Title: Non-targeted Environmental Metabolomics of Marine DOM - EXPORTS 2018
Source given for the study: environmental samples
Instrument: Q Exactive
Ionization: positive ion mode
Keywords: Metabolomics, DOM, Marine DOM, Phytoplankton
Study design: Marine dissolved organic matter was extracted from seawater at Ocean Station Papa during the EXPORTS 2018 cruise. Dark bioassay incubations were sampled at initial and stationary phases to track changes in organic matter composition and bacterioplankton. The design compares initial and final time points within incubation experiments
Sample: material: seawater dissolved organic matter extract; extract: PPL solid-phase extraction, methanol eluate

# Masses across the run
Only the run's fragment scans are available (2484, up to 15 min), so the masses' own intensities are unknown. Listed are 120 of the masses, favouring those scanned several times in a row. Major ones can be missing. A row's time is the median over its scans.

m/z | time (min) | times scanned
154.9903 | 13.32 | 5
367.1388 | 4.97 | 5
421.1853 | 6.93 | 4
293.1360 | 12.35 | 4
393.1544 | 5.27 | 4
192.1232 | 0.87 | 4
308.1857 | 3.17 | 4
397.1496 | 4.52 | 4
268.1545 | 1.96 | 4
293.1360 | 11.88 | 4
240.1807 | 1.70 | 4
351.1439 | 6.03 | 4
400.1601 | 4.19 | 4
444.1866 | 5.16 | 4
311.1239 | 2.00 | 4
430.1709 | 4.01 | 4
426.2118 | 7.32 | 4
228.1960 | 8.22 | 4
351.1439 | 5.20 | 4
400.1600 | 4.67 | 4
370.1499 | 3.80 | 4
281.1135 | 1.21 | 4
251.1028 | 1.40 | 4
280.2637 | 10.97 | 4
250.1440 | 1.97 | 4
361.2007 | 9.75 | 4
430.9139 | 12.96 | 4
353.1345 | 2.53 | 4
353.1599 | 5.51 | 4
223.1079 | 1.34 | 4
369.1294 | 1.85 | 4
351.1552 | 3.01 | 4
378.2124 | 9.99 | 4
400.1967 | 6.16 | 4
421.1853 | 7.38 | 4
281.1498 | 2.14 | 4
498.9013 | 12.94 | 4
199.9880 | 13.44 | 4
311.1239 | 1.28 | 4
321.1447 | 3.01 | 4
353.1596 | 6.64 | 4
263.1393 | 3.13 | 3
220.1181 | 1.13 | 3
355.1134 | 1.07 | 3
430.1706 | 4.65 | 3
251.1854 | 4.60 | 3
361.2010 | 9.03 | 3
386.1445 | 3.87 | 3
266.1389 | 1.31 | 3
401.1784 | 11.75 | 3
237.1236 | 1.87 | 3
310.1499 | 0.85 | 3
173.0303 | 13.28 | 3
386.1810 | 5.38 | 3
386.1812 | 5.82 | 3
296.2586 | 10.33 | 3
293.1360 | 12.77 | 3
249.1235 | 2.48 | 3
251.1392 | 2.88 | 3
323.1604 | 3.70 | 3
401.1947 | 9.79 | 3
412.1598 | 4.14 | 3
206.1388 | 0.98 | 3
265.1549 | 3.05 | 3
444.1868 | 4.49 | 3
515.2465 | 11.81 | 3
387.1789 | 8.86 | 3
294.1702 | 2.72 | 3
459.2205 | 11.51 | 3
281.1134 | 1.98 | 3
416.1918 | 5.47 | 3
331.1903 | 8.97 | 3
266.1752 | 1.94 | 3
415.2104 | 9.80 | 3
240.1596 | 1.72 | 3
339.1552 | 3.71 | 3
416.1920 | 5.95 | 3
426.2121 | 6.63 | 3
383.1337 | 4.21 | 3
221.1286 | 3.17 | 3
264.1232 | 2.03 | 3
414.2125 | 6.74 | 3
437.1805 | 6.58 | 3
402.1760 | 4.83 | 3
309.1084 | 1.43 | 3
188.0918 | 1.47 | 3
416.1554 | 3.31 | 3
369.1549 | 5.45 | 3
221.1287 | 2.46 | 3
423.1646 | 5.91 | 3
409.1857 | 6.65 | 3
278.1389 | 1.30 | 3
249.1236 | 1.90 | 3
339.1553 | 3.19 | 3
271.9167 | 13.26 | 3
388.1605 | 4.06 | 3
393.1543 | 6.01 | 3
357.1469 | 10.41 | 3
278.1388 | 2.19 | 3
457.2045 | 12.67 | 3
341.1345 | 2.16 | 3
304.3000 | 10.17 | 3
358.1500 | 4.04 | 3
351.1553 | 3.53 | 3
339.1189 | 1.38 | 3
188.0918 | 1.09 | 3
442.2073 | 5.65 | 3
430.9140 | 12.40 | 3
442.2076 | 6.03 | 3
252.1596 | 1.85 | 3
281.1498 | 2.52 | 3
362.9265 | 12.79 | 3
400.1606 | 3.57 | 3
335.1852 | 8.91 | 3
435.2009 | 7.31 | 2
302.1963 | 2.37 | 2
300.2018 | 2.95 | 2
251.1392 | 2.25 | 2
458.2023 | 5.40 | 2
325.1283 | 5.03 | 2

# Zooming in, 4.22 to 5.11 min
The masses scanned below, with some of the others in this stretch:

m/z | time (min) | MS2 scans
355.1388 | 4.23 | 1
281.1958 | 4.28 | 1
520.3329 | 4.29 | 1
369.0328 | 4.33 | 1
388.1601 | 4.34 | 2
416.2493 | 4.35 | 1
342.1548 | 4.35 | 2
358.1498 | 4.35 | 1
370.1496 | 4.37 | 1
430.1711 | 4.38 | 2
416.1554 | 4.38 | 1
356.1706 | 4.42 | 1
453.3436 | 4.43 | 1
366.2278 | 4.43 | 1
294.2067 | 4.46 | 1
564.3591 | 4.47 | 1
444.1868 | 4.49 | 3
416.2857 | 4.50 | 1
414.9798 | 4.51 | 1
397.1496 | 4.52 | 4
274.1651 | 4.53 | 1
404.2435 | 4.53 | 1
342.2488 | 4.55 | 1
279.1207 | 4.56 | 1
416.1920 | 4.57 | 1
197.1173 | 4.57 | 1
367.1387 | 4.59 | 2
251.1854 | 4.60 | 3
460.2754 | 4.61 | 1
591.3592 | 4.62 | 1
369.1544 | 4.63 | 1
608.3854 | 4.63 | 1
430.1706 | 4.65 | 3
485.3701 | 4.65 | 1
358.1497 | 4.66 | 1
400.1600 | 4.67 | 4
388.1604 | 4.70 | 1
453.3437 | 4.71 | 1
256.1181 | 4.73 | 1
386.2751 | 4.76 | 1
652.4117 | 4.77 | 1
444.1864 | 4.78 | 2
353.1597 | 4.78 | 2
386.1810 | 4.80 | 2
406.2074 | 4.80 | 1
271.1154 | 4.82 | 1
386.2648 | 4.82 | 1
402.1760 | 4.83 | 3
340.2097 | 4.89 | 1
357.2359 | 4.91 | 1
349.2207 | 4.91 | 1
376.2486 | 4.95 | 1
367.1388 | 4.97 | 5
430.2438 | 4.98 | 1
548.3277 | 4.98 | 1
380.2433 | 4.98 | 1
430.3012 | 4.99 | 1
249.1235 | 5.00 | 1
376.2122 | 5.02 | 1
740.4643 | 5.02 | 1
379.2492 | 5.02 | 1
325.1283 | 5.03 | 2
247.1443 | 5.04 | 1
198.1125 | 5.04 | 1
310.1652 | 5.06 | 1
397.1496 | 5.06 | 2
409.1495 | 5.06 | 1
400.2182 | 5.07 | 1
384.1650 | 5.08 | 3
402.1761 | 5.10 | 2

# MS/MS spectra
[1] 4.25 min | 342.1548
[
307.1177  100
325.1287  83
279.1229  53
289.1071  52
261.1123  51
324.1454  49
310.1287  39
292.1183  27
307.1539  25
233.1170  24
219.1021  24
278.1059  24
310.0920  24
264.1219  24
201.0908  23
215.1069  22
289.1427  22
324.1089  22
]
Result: Ion formula C16H24NO7+; adduct and structure open.
Assigned peaks: 325.1287: C16H21O7+; 324.1454: C16H22NO6+; 310.1287: C15H20NO6+; 307.1177: C16H19O6+; 292.1183: C15H18NO5+; 289.1071: C16H17O5+; 279.1229: C15H19O5+; 261.1123: C15H17O4+; 233.1170: C14H17O3+; 219.1021: C13H15O3+; 215.1069: C14H15O2+; 201.0908: C13H13O2+

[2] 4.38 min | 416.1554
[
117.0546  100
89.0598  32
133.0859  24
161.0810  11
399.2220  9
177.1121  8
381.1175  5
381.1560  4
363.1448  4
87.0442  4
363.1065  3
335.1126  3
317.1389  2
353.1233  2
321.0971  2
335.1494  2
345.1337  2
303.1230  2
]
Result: Ion C18H26NO10+, likely [M+NH4]+ of C18H22O10; structure open.
Assigned peaks: 381.1175: C18H21O9+; 177.1121: C8H17O4+; 161.0810: C7H13O4+; 133.0859: C6H13O3+; 117.0546: C5H9O3+; 89.0598: C4H9O2+

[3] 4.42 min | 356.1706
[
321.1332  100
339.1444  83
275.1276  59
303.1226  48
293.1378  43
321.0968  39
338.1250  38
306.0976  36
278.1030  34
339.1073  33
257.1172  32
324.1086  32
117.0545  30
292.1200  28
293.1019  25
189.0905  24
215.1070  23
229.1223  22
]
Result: Ion formula C17H26NO7+; adduct and structure open.
Assigned peaks: 339.1444: C17H23O7+; 321.1332: C17H21O6+; 303.1226: C17H19O5+; 293.1378: C16H21O5+; 293.1019: C15H17O6+; 278.1030: C14H16NO5+; 275.1276: C16H19O4+; 257.1172: C16H17O3+; 229.1223: C15H17O2+; 215.1070: C14H15O2+; 189.0905: C12H13O2+; 117.0545: C5H9O3+

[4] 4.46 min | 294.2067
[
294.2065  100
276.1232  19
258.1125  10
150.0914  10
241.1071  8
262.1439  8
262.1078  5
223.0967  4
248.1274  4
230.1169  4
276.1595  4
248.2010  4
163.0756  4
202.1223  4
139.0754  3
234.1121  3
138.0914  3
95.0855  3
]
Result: Ion formula C17H28NO3+; adduct and structure open. A better scan would help confirm this.

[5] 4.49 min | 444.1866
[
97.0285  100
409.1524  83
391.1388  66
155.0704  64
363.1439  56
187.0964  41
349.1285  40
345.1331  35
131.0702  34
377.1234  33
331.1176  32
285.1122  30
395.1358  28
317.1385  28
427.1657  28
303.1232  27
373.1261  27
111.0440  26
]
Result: Ion C20H30NO10+, likely [M+NH4]+ of C20H26O10; structure open.
Assigned peaks: 391.1388: C20H23O8+; 377.1234: C19H21O8+; 363.1439: C19H23O7+; 349.1285: C18H21O7+; 345.1331: C19H21O6+; 331.1176: C18H19O6+; 317.1385: C18H21O5+; 303.1232: C17H19O5+; 285.1122: C17H17O4+; 187.0964: C9H15O4+; 155.0704: C8H11O3+; 131.0702: C6H11O3+; 111.0440: C6H7O2+; 97.0285: C5H5O2+

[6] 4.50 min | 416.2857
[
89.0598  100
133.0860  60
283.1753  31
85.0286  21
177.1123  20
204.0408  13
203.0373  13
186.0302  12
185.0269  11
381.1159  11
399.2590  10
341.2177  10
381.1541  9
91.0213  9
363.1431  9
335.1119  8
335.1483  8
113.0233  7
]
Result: Ion formula probably C18H42NO9+.
Assigned peaks: 399.2590: C18H39O9+; 341.2177: C15H33O8+; 283.1753: C12H27O7+; 177.1123: C8H17O4+; 133.0860: C6H13O3+; 113.0233: C5H5O3+; 89.0598: C4H9O2+; 85.0286: C4H5O2+

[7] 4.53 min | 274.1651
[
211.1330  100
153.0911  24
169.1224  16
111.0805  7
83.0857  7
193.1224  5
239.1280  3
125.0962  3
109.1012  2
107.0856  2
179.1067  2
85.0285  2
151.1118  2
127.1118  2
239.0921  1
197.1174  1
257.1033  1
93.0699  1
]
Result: Ion C13H24NO5+, likely [M+NH4]+ of C13H20O5; structure open.
Assigned peaks: 211.1330: C12H19O3+; 193.1224: C12H17O2+; 169.1224: C10H17O2+; 153.0911: C9H13O2+; 111.0805: C7H11O+; 83.0857: C6H11+

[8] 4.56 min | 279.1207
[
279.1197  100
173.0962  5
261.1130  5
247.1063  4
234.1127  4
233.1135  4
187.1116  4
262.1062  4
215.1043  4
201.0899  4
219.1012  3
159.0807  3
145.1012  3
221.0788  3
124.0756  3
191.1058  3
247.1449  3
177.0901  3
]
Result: Appears at about the same time as scan 7, and together they fit one molecule, C13H20O5, as [M+NH4]+ there and [M+Na]+ here. So this ion is probably C13H20NaO5+.
Assigned peaks: 279.1197: precursor; 221.0788: C10H14NaO4+; 219.1012: C13H15O3+; 215.1043: C12H16NaO2+; 187.1116: C13H15O+; 173.0962: C12H13O+; 159.0807: C11H11O+; 145.1012: C11H13+

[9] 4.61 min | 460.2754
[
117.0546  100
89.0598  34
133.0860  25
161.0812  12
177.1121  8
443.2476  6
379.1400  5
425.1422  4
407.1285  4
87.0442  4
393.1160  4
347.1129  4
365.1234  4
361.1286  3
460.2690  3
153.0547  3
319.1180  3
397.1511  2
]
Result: Ion C19H42NO11+, likely [M+NH4]+ of C19H38O11; structure open. Likely class: Carboxylic acids and derivatives.
Candidates for C19H38O11 [M+NH4]+, with the chance of each: COC(=O)COCCOCCOCCOCCOCCOCCOCCOCCO 23%; O=C(O)CCOCCOCCOCCOCCOCCOCCOCCOCCO 7%; something else 70%
Assigned peaks: 177.1121: C8H17O4+; 161.0812: C7H13O4+; 133.0860: C6H13O3+; 117.0546: C5H9O3+; 89.0598: C4H9O2+

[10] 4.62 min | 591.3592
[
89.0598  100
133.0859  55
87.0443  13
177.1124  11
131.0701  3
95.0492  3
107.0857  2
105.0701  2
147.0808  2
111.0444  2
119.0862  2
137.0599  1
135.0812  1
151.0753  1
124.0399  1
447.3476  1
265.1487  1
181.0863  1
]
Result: Level 3: C26H54O14 | [M+H]+ | HO-PEG13-OH or isomer | O(CCOCCOCCOCCOCCOCCO)CCOCCOCCOCCOCCOCCOCCO.
Assigned peaks: 177.1124: C8H17O4+; 135.0812: C9H11O+; 133.0859: C6H13O3+; 131.0701: C6H11O3+; 89.0598: C4H9O2+; 87.0443: C4H7O2+

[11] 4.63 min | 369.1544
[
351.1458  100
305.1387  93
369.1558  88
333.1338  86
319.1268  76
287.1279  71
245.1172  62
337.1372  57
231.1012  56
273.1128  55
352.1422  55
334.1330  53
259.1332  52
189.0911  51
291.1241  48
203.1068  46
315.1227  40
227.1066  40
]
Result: Ion C18H25O8+, likely [M+H]+ of C18H24O8; structure open.
Assigned peaks: 369.1558: precursor; 333.1338: C18H21O6+; 315.1227: C18H19O5+; 305.1387: C17H21O5+; 287.1279: C17H19O4+; 273.1128: C16H17O4+; 259.1332: C16H19O3+; 245.1172: C15H17O3+; 231.1012: C14H15O3+; 227.1066: C15H15O2+; 203.1068: C13H15O2+; 189.0911: C12H13O2+

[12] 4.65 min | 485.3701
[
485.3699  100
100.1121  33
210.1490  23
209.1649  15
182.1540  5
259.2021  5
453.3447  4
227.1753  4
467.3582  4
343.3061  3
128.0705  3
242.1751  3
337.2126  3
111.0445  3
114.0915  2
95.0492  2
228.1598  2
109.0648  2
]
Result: Ion C25H49N4O5+, likely [M+H]+ of C25H48N4O5; structure open. Likely class: Carboxylic acids and derivatives.
Assigned peaks: 485.3699: precursor; 467.3582: C25H47N4O4+; 453.3447: C24H45N4O4+; 343.3061: C18H39N4O2+; 259.2021: C13H27N2O3+; 242.1751: C13H24NO3+; 228.1598: C12H22NO3+; 227.1753: C12H23N2O2+; 210.1490: C12H20NO2+; 209.1649: C12H21N2O+; 182.1540: C11H20NO+; 128.0705: C6H10NO2+; 114.0915: C6H12NO+; 111.0445: C6H7O2+; 109.0648: C7H9O+; 100.1121: C6H14N+; 95.0492: C6H7O+

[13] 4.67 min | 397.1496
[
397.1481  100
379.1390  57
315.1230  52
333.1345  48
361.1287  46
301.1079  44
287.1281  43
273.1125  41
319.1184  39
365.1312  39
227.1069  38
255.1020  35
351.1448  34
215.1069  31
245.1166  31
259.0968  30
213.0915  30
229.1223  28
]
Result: Ion formula C19H25O9+; adduct and structure open.
Assigned peaks: 397.1481: precursor; 379.1390: C19H23O8+; 361.1287: C19H21O7+; 351.1448: C18H23O7+; 333.1345: C18H21O6+; 319.1184: C17H19O6+; 315.1230: C18H19O5+; 301.1079: C17H17O5+; 287.1281: C17H19O4+; 273.1125: C16H17O4+; 259.0968: C15H15O4+; 255.1020: C16H15O3+; 245.1166: C15H17O3+; 229.1223: C15H17O2+; 227.1069: C15H15O2+; 215.1069: C14H15O2+; 213.0915: C14H13O2+

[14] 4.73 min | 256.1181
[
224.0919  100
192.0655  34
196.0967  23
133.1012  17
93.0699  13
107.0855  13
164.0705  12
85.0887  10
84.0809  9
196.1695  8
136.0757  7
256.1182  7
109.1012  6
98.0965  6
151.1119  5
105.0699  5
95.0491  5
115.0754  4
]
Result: Probably not a sample metabolite as such: calcium adduct ion, CaC9H23NO3Na+.

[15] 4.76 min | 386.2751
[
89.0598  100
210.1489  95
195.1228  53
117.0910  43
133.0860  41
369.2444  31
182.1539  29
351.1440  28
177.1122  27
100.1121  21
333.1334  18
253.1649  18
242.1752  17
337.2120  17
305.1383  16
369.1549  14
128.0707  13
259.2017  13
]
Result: Ion formula C17H40NO8+; adduct and structure open. A better scan would help confirm this.
Assigned peaks: 253.1649: C11H25O6+; 210.1489: C12H20NO2+; 195.1228: C8H19O5+; 182.1539: C11H20NO+; 177.1122: C8H17O4+; 133.0860: C6H13O3+; 117.0910: C6H13O2+; 89.0598: C4H9O2+

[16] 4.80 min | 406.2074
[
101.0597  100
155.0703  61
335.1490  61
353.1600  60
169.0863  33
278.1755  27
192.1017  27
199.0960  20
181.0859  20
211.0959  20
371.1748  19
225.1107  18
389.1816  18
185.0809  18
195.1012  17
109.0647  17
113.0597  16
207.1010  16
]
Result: Ion formula C18H32NO9+; adduct and structure open.
Assigned peaks: 389.1816: C18H29O9+; 353.1600: C18H25O7+; 335.1490: C18H23O6+; 278.1755: C16H24NO3+; 211.0959: C11H15O4+; 207.1010: C12H15O3+; 199.0960: C10H15O4+; 195.1012: C11H15O3+; 192.1017: C11H14NO2+; 185.0809: C9H13O4+; 181.0859: C10H13O3+; 169.0863: C9H13O3+; 155.0703: C8H11O3+; 113.0597: C6H9O2+; 109.0647: C7H9O+; 101.0597: C5H9O2+

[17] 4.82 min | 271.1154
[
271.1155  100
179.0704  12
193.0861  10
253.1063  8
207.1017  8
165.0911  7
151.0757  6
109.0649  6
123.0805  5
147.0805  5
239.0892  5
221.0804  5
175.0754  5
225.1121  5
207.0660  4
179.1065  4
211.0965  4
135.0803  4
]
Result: Ion C11H20NaO6+, likely [M+Na]+ of C11H20O6; structure open. Another ion of the same compound would help confirm this.
Assigned peaks: 271.1155: precursor; 239.0892: C10H16NaO5+; 211.0965: C11H15O4+; 193.0861: C11H13O3+; 179.1065: C11H15O2+; 179.0704: C10H11O3+; 175.0754: C11H11O2+; 165.0911: C10H13O2+; 151.0757: C9H11O2+; 147.0805: C10H11O+; 135.0803: C9H11O+; 123.0805: C8H11O+; 109.0649: C7H9O+

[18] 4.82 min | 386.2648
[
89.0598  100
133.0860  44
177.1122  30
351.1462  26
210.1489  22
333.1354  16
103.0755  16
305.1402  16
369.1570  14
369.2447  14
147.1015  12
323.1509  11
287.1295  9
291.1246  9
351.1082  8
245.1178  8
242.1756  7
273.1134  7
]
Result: Ion formula C19H36N3O5+; adduct and structure open.
Assigned peaks: 242.1756: C13H24NO3+; 210.1489: C12H20NO2+; 147.1015: C7H15O3+; 103.0755: C5H11O2+

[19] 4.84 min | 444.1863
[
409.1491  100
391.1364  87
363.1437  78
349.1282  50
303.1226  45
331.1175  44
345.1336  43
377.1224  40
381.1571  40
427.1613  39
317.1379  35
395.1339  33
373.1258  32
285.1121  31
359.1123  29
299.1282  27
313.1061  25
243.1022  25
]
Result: Ion C20H30NO10+, likely [M+NH4]+ of C20H26O10; structure open.
Assigned peaks: 427.1613: C20H27O10+; 409.1491: C20H25O9+; 395.1339: C19H23O9+; 377.1224: C19H21O8+; 363.1437: C19H23O7+; 359.1123: C19H19O7+; 349.1282: C18H21O7+; 345.1336: C19H21O6+; 331.1175: C18H19O6+; 317.1379: C18H21O5+; 303.1226: C17H19O5+; 299.1282: C18H19O4+; 285.1121: C17H17O4+; 243.1022: C15H15O3+

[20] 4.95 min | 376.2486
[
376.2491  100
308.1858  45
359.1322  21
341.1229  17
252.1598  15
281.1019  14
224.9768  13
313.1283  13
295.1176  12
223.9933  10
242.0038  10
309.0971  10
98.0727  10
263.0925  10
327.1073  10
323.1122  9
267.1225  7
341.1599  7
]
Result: Ion formula probably C22H34NO4+.

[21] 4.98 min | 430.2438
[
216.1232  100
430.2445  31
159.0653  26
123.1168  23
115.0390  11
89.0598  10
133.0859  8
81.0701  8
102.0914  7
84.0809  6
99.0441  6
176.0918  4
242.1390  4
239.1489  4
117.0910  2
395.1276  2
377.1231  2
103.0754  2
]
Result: Likely COC(=O)CCC(=O)OCCN1C(C)(C)CC(OC(=O)CCC(=O)OC)CC1(C)C (C21H35NO8, [M+H]+). Likely class: Carboxylic acids and derivatives.
Candidates for C21H35NO8 [M+H]+, with the chance of each: COC(=O)CCC(=O)OCCN1C(C)(C)CC(OC(=O)CCC(=O)OC)CC1(C)C 76%; something else 24%
Assigned peaks: 430.2445: precursor; 216.1232: C10H18NO4+; 159.0653: C7H11O4+ from *CCOC(=O)CCC(=O)OC; 133.0859: C6H13O3+; 123.1168: C9H15+; 115.0390: C5H7O3+ from *C(=O)CCC(=O)OC; 102.0914: C5H12NO+; 99.0441: C5H7O2+; 89.0598: C4H9O2+ from *CCC(=O)OC; 84.0809: C5H10N+ tetrahydropyridinium (piperidine type); 81.0701: C6H9+

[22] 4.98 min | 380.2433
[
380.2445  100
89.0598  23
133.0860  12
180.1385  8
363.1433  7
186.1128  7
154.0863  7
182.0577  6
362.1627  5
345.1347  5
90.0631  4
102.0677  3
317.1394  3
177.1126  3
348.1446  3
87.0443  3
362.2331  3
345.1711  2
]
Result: Ion C21H34NO5+, likely [M+H]+ of C21H33NO5; structure open.
Assigned peaks: 380.2445: precursor; 362.2331: C21H32NO4+; 186.1128: C9H16NO3+; 182.0577: C9H10O4+•; 180.1385: C11H18NO+; 154.0863: C8H12NO2+; 87.0443: C4H7O2+

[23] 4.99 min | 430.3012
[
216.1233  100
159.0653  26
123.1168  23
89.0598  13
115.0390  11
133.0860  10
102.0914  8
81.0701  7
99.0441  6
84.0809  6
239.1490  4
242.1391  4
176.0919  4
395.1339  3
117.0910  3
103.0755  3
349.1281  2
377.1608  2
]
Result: Ion formula C19H44NO9+; adduct and structure open. Likely class: Organooxygen compounds. A better scan would help confirm this.
Assigned peaks: 239.1490: C10H23O6+; 216.1233: C10H18NO4+; 159.0653: C7H11O4+; 133.0860: C6H13O3+; 123.1168: C9H15+; 115.0390: C5H7O3+; 99.0441: C5H7O2+; 89.0598: C4H9O2+; 81.0701: C6H9+

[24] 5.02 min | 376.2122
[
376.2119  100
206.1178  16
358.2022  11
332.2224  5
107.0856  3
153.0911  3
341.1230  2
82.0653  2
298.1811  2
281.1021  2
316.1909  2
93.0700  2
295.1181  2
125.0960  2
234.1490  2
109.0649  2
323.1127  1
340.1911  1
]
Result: Ion C21H30NO5+, likely [M+H]+ of C21H29NO5; structure open.
Assigned peaks: 376.2119: precursor; 358.2022: C21H28NO4+; 340.1911: C21H26NO3+; 332.2224: C20H30NO3+; 316.1909: C19H26NO3+; 298.1811: C19H24NO2+; 234.1490: C14H20NO2+; 206.1178: C12H16NO2+; 153.0911: C9H13O2+; 125.0960: C8H13O+; 109.0649: C7H9O+; 107.0856: C8H11+; 93.0700: C7H9+; 82.0653: C5H8N+

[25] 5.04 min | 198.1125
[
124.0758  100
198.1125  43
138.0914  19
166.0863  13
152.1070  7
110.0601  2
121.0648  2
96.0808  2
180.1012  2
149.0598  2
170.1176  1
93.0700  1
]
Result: Ion C10H16NO3+, likely [M+H]+ of C10H15NO3; structure open.
Assigned peaks: 198.1125: precursor; 166.0863: C9H12NO2+; 152.1070: C9H14NO+; 138.0914: C8H12NO+; 124.0758: C7H10NO+

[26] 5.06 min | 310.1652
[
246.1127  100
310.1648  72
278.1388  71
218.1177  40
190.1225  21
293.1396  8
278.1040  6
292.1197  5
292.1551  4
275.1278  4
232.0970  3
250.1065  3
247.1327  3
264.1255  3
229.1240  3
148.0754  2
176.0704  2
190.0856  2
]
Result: Ion formula C16H24NO5+; adduct and structure open.
Assigned peaks: 310.1648: precursor; 292.1551: C16H22NO4+; 278.1388: C15H20NO4+; 246.1127: C14H16NO3+; 218.1177: C13H16NO2+; 190.1225: C12H16NO+

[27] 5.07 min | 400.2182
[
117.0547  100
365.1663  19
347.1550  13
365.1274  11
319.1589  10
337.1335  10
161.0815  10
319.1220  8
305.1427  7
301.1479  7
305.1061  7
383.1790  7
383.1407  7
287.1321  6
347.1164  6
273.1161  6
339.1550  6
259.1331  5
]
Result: Tentatively COC(=O)COCCOCCOCCOCCOCCOCC(=O)OC or a related isomer (C16H30O10, [M+NH4]+). Likely class: Carboxylic acids and derivatives.
Candidates for C16H30O10 [M+NH4]+, with the chance of each: COC(=O)COCCOCCOCCOCCOCCOCC(=O)OC 7%; O=C(O)CCOCCOCCOCCOCCOCCOCCC(=O)O 7%; something else 86%
Assigned peaks: 161.0815: C7H13O4+; 117.0547: C5H9O3+

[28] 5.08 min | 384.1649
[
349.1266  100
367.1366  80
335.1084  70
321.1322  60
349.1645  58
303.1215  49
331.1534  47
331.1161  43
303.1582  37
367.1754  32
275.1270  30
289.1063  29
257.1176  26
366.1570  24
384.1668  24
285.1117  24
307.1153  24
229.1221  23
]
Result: Ion formula probably C18H26NO8+. Another ion of the same compound would help confirm this.

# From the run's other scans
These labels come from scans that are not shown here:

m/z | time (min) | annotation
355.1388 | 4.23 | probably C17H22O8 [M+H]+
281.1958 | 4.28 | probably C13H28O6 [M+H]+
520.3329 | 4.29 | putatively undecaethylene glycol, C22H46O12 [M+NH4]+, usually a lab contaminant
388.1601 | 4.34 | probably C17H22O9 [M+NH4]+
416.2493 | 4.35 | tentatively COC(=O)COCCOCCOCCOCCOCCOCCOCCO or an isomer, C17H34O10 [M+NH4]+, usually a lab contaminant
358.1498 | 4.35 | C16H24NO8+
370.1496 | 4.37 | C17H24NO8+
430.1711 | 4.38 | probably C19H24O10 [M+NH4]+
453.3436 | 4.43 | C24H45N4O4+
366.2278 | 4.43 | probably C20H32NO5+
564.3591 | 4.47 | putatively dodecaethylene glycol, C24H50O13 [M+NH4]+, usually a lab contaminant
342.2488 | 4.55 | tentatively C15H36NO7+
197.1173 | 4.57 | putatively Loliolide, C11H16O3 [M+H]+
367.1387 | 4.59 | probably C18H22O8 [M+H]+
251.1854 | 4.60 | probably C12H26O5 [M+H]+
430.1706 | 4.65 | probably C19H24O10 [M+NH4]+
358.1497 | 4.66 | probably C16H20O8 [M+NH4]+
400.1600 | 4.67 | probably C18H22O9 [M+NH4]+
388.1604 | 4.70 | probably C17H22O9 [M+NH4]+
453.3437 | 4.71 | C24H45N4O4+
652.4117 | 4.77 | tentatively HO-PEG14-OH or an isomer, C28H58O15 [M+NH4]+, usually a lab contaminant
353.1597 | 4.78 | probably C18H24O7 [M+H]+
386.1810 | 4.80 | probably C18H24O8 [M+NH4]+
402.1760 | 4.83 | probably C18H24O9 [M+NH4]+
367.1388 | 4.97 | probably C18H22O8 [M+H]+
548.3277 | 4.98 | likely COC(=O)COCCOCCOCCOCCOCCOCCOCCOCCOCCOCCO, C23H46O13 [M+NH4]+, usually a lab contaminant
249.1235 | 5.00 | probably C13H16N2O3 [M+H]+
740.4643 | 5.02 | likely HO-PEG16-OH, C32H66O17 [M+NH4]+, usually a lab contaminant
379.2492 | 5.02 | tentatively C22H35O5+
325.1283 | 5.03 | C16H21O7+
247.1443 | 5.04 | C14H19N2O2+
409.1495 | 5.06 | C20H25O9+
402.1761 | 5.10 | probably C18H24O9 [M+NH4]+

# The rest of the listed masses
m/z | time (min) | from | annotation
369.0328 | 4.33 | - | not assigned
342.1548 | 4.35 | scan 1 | C16H24NO7+
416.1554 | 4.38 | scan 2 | probably C18H22O10 [M+NH4]+
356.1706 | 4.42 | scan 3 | C17H26NO7+
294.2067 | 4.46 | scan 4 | probably C17H28NO3+
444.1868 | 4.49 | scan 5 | probably C20H26O10 [M+NH4]+
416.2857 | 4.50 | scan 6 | tentatively C18H42NO9+
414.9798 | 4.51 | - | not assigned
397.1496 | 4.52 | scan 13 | C19H25O9+
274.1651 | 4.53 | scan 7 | probably C13H20O5 [M+NH4]+
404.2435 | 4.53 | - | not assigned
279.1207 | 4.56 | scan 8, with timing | probably [M+Na]+ of the molecule that gives 274.1651 (C13H20O5)
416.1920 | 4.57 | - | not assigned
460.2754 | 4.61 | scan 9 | probably C19H38O11 [M+NH4]+, in a PEG-type series, so probably a contaminant
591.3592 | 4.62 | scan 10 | tentatively HO-PEG13-OH or an isomer, C26H54O14 [M+H]+, usually a lab contaminant
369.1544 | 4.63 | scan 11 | probably C18H24O8 [M+H]+
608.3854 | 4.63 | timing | probably [M+NH4]+ of the molecule that gives 591.3592 (tentatively HO-PEG13-OH or an isomer), usually a lab contaminant
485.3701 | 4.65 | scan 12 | probably C25H48N4O5 [M+H]+
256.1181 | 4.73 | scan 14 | probably a calcium adduct ion
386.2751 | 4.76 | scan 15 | probably C17H40NO8+
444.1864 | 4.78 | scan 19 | probably C20H26O10 [M+NH4]+
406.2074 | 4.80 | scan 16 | C18H32NO9+
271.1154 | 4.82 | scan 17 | probably C11H20O6 [M+Na]+
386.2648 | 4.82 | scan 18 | C19H36N3O5+
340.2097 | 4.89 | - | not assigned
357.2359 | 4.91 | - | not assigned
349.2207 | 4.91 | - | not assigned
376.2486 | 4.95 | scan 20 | tentatively C22H34NO4+
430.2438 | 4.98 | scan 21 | likely COC(=O)CCC(=O)OCCN1C(C)(C)CC(OC(=O)CCC(=O)OC)CC1(C)C, C21H35NO8 [M+H]+, usually a lab contaminant
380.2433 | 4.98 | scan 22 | probably C21H33NO5 [M+H]+
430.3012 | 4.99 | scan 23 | probably C19H44NO9+
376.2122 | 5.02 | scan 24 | probably C21H29NO5 [M+H]+
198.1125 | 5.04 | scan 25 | probably C10H15NO3 [M+H]+
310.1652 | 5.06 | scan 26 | C16H24NO5+
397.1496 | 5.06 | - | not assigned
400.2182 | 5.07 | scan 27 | tentatively COC(=O)COCCOCCOCCOCCOCCOCC(=O)OC or an isomer, C16H30O10 [M+NH4]+, usually a lab contaminant
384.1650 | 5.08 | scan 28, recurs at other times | tentatively C18H26NO8+ (perhaps background, or a peak's tail)

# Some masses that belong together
- At 4.53 min, 2 masses probably come from one molecule, C13H20O5: 274.1651 [M+NH4]+ and 279.1207 [M+Na]+.
- At 4.62 min, 2 masses probably come from one molecule, tentatively HO-PEG13-OH or an isomer (C26H54O14), usually a lab contaminant: 591.3592 [M+H]+ and 608.3854 [M+NH4]+.